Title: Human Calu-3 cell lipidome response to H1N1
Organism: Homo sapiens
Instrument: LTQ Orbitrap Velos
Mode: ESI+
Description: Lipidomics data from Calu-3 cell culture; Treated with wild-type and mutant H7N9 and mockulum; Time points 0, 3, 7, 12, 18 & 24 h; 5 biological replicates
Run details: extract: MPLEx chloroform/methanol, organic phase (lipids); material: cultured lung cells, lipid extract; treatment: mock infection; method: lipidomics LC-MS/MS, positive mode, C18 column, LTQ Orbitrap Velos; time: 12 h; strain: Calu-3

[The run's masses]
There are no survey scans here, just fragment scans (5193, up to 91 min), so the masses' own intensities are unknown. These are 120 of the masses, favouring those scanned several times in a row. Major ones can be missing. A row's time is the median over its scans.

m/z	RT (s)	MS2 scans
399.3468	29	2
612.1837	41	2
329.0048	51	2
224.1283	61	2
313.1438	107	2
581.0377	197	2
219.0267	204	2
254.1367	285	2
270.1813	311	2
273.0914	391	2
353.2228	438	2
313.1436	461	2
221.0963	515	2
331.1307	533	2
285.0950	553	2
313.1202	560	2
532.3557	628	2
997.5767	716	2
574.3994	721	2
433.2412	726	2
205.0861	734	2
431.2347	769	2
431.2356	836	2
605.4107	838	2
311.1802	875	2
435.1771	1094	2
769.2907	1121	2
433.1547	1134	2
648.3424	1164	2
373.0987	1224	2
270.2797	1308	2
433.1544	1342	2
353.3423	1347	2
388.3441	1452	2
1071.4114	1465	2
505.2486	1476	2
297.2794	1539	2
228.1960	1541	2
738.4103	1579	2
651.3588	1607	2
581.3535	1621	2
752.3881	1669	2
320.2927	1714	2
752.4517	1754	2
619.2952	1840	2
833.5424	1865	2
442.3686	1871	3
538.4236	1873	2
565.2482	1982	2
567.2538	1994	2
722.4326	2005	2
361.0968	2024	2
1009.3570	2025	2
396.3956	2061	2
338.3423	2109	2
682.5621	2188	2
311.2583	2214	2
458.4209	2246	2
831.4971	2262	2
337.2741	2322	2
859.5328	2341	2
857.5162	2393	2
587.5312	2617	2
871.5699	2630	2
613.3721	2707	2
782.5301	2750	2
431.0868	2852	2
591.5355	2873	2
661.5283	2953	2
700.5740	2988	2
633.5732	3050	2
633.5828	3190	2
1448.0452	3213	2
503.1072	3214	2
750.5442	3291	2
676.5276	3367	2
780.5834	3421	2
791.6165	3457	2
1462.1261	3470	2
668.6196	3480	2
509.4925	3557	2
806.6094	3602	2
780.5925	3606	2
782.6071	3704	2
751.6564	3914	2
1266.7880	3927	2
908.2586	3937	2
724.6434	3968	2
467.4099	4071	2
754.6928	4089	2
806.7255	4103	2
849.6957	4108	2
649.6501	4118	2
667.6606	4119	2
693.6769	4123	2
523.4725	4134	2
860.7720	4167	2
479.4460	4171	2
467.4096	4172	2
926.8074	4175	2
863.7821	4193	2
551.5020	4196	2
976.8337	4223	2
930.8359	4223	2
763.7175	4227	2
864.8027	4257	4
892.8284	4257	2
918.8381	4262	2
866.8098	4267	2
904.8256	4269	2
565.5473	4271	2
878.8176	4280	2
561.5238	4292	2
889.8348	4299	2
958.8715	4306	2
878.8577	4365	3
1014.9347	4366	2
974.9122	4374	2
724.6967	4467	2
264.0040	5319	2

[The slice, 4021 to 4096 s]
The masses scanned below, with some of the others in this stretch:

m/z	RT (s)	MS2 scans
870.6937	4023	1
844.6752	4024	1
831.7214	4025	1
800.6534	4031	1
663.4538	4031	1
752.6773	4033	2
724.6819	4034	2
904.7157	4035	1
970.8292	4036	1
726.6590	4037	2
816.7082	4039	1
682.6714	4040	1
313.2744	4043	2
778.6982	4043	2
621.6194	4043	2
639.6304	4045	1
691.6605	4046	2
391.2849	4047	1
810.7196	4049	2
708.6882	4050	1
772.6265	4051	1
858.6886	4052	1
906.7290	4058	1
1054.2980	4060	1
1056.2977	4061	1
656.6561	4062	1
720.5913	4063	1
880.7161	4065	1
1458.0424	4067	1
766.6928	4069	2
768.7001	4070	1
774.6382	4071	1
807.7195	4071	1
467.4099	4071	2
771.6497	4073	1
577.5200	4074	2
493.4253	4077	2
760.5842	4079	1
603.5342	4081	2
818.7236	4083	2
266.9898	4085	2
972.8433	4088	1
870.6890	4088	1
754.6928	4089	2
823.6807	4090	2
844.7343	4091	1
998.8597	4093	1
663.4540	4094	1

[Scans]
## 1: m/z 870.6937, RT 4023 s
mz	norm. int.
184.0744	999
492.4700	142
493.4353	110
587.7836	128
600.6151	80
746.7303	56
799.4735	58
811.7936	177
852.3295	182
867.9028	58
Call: Lipid: PC 42:2 (C50H96NO8P, [M+H]+). Only the total of carbons and double bonds is known.
Peaks: 184.0744: C5H15NO4P+

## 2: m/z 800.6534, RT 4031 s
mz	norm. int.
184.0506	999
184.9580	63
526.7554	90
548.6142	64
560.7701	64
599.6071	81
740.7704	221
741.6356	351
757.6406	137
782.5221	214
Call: Tentative composition C46H91NO7P+. A better scan would help confirm this. Estimated probability 0.78.
Peaks: 548.6142: C38H78N+

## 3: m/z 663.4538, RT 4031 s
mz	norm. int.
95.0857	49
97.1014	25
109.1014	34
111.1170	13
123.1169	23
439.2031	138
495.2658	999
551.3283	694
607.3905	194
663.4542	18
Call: Likely Tris(2,4-di-tert-butylphenyl)phosphate, CC(C)(C)c1ccc(OP(=O)(Oc2ccc(C(C)(C)C)cc2C(C)(C)C)Oc2ccc(C(C)(C)C)cc2C(C)(C)C)c(C(C)(C)C)c1 (C42H63O4P, [M+H]+). Estimated probability 0.80. Class: Organic phosphoric acids and derivatives.
Ranked candidates for C42H63O4P [M+H]+: Tris(2,4-di-tert-butylphenyl)phosphate, CC(C)(C)c1ccc(OP(=O)(Oc2ccc(C(C)(C)C)cc2C(C)(C)C)Oc2ccc(C(C)(C)C)cc2C(C)(C)C)c(C(C)(C)C)c1 (80%); tris(3,5-ditert-butylphenyl) phosphate, CC(C)(C)c1cc(OP(=O)(Oc2cc(C(C)(C)C)cc(C(C)(C)C)c2)Oc2cc(C(C)(C)C)cc(C(C)(C)C)c2)cc(C(C)(C)C)c1 (4%); none of these (16%)
Peaks: 95.0857: C7H11+; 439.2031: C26H32O4P+; 495.2658: C30H40O4P+; 551.3283: C34H48O4P+; 607.3905: C38H56O4P+; 663.4542: precursor

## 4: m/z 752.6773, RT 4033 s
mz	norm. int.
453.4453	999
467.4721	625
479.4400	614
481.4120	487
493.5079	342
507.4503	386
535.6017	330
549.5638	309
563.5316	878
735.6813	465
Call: Tentative composition C46H90NO6+.

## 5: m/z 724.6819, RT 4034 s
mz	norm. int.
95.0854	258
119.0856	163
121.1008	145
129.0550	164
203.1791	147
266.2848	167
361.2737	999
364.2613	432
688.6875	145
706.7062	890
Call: Tentative composition C45H90NO5+.
Peaks: 95.0854: C7H11+; 119.0856: C9H11+; 121.1008: C9H13+; 129.0550: C6H9O3+; 203.1791: C15H23+; 266.2848: C18H36N+; 361.2737: C23H37O3+

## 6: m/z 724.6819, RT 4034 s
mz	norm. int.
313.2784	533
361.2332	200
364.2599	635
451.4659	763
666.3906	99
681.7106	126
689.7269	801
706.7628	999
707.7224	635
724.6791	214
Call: Tentative composition C45H90NO5+. Much of the strong signal is not assigned to this ion.

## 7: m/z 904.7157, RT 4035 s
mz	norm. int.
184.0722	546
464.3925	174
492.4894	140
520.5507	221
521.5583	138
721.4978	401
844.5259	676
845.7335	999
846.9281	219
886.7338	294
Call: Tentative composition C54H99NO7P+.

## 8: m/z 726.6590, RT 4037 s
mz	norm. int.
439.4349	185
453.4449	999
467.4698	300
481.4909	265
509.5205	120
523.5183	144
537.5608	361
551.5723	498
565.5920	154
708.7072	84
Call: The ion is C44H88NO6+. A better scan would help confirm this.

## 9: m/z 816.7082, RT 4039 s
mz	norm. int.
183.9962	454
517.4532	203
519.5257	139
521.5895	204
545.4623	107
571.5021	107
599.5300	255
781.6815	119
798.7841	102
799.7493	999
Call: Tentative composition C51H94NO6+. Much of the strong signal is not assigned to this ion.

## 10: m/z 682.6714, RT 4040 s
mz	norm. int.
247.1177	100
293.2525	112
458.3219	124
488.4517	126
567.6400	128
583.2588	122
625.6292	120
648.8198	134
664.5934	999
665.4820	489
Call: Tentative composition C43H88NO4+. A better scan would help confirm this.

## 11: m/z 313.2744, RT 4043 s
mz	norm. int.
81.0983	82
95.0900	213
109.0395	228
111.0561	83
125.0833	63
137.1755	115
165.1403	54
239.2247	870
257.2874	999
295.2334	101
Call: The ion is C19H37O3+. A better scan would help confirm this. Much of the strong signal is not assigned to this ion.

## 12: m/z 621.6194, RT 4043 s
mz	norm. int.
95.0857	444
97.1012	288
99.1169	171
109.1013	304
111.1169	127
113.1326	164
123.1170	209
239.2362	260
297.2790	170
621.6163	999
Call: Formula candidates: C41H81O3+, score 0.85. If right, neutral C41H80O3, [M+H]+. Under C41H81O3+: assigned ions: 297.2790 C19H37O2+, 239.2362 C16H31O+, 123.1170 C9H15+, 113.1326 C8H17+, 111.1169 C8H15+, 109.1013 C8H13+, 99.1169 C7H15+, 97.1012 C7H13+, 95.0857 C7H11+. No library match.

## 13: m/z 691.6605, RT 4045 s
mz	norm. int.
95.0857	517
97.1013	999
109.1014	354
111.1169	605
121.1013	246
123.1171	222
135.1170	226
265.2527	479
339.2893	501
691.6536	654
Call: Formula candidates: C45H87O4+, score 0.85. If right, neutral C45H86O4, [M+H]+. Under C45H87O4+: fragments: 339.2893 C21H39O3+, 265.2527 C18H33O+, 135.1170 C10H15+, 123.1171 C9H15+, 121.1013 C9H13+, 111.1169 C8H15+, 109.1014 C8H13+, 97.1013 C7H13+, 95.0857 C7H11+. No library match.

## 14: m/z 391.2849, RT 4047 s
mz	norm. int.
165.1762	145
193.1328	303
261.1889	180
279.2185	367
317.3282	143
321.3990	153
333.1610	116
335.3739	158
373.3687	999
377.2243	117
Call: Tentative composition C24H39O4+. A better scan would help confirm this. Much of the strong signal is not assigned to this ion.

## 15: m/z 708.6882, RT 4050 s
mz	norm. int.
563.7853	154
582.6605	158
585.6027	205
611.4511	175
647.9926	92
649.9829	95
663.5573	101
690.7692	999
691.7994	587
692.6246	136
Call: Tentative composition C45H90NO4+. A better scan would help confirm this.

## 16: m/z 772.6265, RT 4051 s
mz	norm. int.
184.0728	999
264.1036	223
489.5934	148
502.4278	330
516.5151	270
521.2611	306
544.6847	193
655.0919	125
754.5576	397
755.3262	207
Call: Lipid: PC O-36:2 (C44H86NO7P, [M+H]+). Only the total of carbons and double bonds is known.
Peaks: 184.0728: C5H15NO4P+; 516.5151: C35H66NO+

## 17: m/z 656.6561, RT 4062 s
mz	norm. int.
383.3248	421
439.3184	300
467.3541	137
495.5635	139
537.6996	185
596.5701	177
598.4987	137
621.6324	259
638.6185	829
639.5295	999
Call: Tentative composition C41H86NO4+. A better scan would help confirm this.

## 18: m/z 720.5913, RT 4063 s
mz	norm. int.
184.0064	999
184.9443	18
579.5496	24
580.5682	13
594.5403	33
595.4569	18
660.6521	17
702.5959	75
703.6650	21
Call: Tentative composition C40H83NO7P+. A better scan would help confirm this.

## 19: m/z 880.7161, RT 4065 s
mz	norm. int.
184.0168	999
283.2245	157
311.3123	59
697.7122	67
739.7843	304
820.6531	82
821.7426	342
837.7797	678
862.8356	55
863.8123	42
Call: Tentative composition C52H99NO7P+.

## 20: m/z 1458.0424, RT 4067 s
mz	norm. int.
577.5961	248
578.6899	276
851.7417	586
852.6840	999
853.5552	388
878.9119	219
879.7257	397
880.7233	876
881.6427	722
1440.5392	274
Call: Tentative composition C81H151O17P2+. This ion alone may not settle the call. Much of the strong signal is not assigned to this ion.

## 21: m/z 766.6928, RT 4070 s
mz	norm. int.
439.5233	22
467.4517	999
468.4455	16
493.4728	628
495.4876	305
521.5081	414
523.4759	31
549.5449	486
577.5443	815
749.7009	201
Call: The ion is C47H92NO6+. A better scan would help confirm this.

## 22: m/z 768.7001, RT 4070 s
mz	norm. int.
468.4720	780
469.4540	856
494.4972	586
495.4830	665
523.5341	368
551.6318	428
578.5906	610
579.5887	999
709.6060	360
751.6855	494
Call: The ion is C47H92NO6+. What was isolated is the M+2 isotope of that ion.

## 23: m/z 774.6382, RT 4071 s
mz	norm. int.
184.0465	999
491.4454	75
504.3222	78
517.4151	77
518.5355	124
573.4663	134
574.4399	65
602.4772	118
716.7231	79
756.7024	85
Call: Tentative composition C44H89NO7P+.

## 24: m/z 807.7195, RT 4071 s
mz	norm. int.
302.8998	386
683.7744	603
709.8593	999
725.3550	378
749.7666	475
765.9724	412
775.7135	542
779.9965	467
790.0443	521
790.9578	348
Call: Tentative composition C49H95N2O6+. This ion alone may not settle the call.

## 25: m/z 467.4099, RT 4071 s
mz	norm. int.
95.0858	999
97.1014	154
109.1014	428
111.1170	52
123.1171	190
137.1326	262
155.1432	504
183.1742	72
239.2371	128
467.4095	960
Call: Tentative composition C29H55O4+. Estimated probability 0.66. Class: Glycerolipids.
Peaks: 95.0858: C7H11+; 97.1014: C7H13+; 109.1014: C8H13+; 111.1170: C8H15+; 123.1171: C9H15+; 137.1326: C10H17+; 155.1432: C10H19O+; 183.1742: C12H23O+; 239.2371: C16H31O+; 467.4095: precursor

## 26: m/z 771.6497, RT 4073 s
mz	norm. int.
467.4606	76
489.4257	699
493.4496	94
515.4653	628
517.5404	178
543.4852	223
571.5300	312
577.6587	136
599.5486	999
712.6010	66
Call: The ion is C47H88NaO6+. Estimated probability 0.92. Class: Glycerolipids. A better scan would help confirm this.
Peaks: 489.4257: C30H58NaO3+; 515.4653: C31H63O5+; 571.5300: C35H71O5+

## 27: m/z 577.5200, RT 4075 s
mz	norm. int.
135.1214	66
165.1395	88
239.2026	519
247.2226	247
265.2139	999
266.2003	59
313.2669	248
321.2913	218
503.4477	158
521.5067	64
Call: The ion is C37H69O4+. A better scan would help confirm this.

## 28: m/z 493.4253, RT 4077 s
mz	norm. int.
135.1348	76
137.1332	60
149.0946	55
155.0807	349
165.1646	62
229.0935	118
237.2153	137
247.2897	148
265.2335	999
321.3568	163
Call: The ion is C31H57O4+. A better scan would help confirm this.

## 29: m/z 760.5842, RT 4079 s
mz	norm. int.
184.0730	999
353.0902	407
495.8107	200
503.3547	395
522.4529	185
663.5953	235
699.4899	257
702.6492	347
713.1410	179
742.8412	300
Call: Fragments are those of a phosphatidylcholine. Mass fits PC 34:1, C42H82NO8P, as [M+H]+.
Peaks: 184.0730: C5H15NO4P+; 522.4529: C32H60NO4+; 663.5953: C42H79O5+

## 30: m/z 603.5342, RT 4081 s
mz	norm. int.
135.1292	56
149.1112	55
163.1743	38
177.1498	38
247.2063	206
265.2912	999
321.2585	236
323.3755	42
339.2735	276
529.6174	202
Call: The ion is C39H71O4+. A better scan would help confirm this.

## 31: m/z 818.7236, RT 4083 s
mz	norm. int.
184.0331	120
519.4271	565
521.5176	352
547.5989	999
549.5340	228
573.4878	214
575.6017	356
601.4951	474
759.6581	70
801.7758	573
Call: Tentative composition C51H96NO6+.

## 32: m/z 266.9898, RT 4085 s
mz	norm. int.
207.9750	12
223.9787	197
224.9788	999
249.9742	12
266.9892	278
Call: Likely inorganic or metal-containing ion. Estimated probability 0.80.

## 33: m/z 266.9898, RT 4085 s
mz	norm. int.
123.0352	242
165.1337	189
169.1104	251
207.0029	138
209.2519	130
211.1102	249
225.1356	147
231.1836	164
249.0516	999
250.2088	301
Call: Likely inorganic or metal-containing ion. A better scan would help confirm this. Estimated probability 0.78.

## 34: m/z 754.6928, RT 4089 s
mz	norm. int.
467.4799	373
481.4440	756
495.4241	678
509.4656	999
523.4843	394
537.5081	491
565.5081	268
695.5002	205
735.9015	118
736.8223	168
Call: Tentative composition C46H92NO6+.

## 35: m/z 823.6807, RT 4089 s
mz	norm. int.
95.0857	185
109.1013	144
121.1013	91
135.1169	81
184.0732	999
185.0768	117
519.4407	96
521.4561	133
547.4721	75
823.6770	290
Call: Low-mass fragments fit 135.1169 C10H15+, 121.1013 C9H13+, 109.1013 C8H13+, 95.0857 C7H11+. No formula scored well. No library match.

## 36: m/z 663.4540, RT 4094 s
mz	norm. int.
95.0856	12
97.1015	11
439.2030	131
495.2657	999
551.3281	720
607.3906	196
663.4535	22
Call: Likely Tris(2,4-di-tert-butylphenyl)phosphate, CC(C)(C)c1ccc(OP(=O)(Oc2ccc(C(C)(C)C)cc2C(C)(C)C)Oc2ccc(C(C)(C)C)cc2C(C)(C)C)c(C(C)(C)C)c1 (C42H63O4P, [M+H]+). Estimated probability 0.80. Class: Organic phosphoric acids and derivatives.
Ranked candidates for C42H63O4P [M+H]+: Tris(2,4-di-tert-butylphenyl)phosphate, CC(C)(C)c1ccc(OP(=O)(Oc2ccc(C(C)(C)C)cc2C(C)(C)C)Oc2ccc(C(C)(C)C)cc2C(C)(C)C)c(C(C)(C)C)c1 (80%); tris(3,5-ditert-butylphenyl) phosphate, CC(C)(C)c1cc(OP(=O)(Oc2cc(C(C)(C)C)cc(C(C)(C)C)c2)Oc2cc(C(C)(C)C)cc(C(C)(C)C)c2)cc(C(C)(C)C)c1 (4%); none of these (16%)
Peaks: 439.2030: C26H32O4P+; 495.2657: C30H40O4P+; 551.3281: C34H48O4P+; 607.3906: C38H56O4P+; 663.4535: precursor

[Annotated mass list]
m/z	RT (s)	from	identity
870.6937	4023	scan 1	PC 42:2, C50H96NO8P [M+H]+
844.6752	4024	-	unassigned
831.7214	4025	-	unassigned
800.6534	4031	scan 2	tentatively C46H91NO7P+
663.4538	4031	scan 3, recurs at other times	likely Tris(2,4-di-tert-butylphenyl)phosphate, C42H63O4P [M+H]+, usually a lab contaminant (perhaps background, or a peak's tail)
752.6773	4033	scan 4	tentatively C46H90NO6+
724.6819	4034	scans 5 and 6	tentatively C45H90NO5+
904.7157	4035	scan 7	tentatively C54H99NO7P+
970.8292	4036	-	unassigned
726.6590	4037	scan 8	probably C44H88NO6+
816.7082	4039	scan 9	tentatively C51H94NO6+ (the spectrum may be mixed)
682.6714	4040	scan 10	tentatively C43H88NO4+
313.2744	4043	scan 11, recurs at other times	probably C19H37O3+ (the spectrum may be mixed) (perhaps background, or a peak's tail)
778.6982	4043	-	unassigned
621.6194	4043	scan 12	unassigned
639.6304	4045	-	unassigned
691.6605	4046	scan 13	unassigned
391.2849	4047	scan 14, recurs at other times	tentatively C24H39O4+ (the spectrum may be mixed) (perhaps background, or a peak's tail)
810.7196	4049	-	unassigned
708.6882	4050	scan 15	tentatively C45H90NO4+
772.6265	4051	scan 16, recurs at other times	PC O-36:2, C44H86NO7P [M+H]+ (perhaps background, or a peak's tail)
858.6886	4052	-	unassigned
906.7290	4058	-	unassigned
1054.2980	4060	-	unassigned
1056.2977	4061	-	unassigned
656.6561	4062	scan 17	tentatively C41H86NO4+
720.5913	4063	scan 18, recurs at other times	tentatively C40H83NO7P+ (perhaps background, or a peak's tail)
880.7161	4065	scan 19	tentatively C52H99NO7P+
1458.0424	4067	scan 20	tentatively C81H151O17P2+ (the spectrum may be mixed)
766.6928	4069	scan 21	probably C47H92NO6+
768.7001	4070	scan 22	perhaps an isotope peak of C47H92NO6+
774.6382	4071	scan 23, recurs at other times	tentatively C44H89NO7P+ (perhaps background, or a peak's tail)
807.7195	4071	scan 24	tentatively C49H95N2O6+
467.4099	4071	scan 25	tentatively C29H55O4+
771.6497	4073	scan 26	probably C47H88NaO6+
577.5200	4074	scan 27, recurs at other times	probably C37H69O4+ (perhaps background, or a peak's tail)
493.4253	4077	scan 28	probably C31H57O4+
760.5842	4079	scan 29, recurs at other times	PC 34:1, C42H82NO8P [M+H]+ (perhaps background, or a peak's tail)
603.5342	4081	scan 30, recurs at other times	probably C39H71O4+ (perhaps background, or a peak's tail)
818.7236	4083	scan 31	tentatively C51H96NO6+
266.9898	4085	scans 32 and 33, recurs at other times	probably an inorganic or metal-containing ion (perhaps background, or a peak's tail)
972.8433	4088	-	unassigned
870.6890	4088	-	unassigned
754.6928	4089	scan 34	tentatively C46H92NO6+
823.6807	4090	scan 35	unassigned
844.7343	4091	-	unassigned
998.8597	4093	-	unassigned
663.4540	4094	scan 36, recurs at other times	likely Tris(2,4-di-tert-butylphenyl)phosphate, C42H63O4P [M+H]+, usually a lab contaminant (perhaps background, or a peak's tail)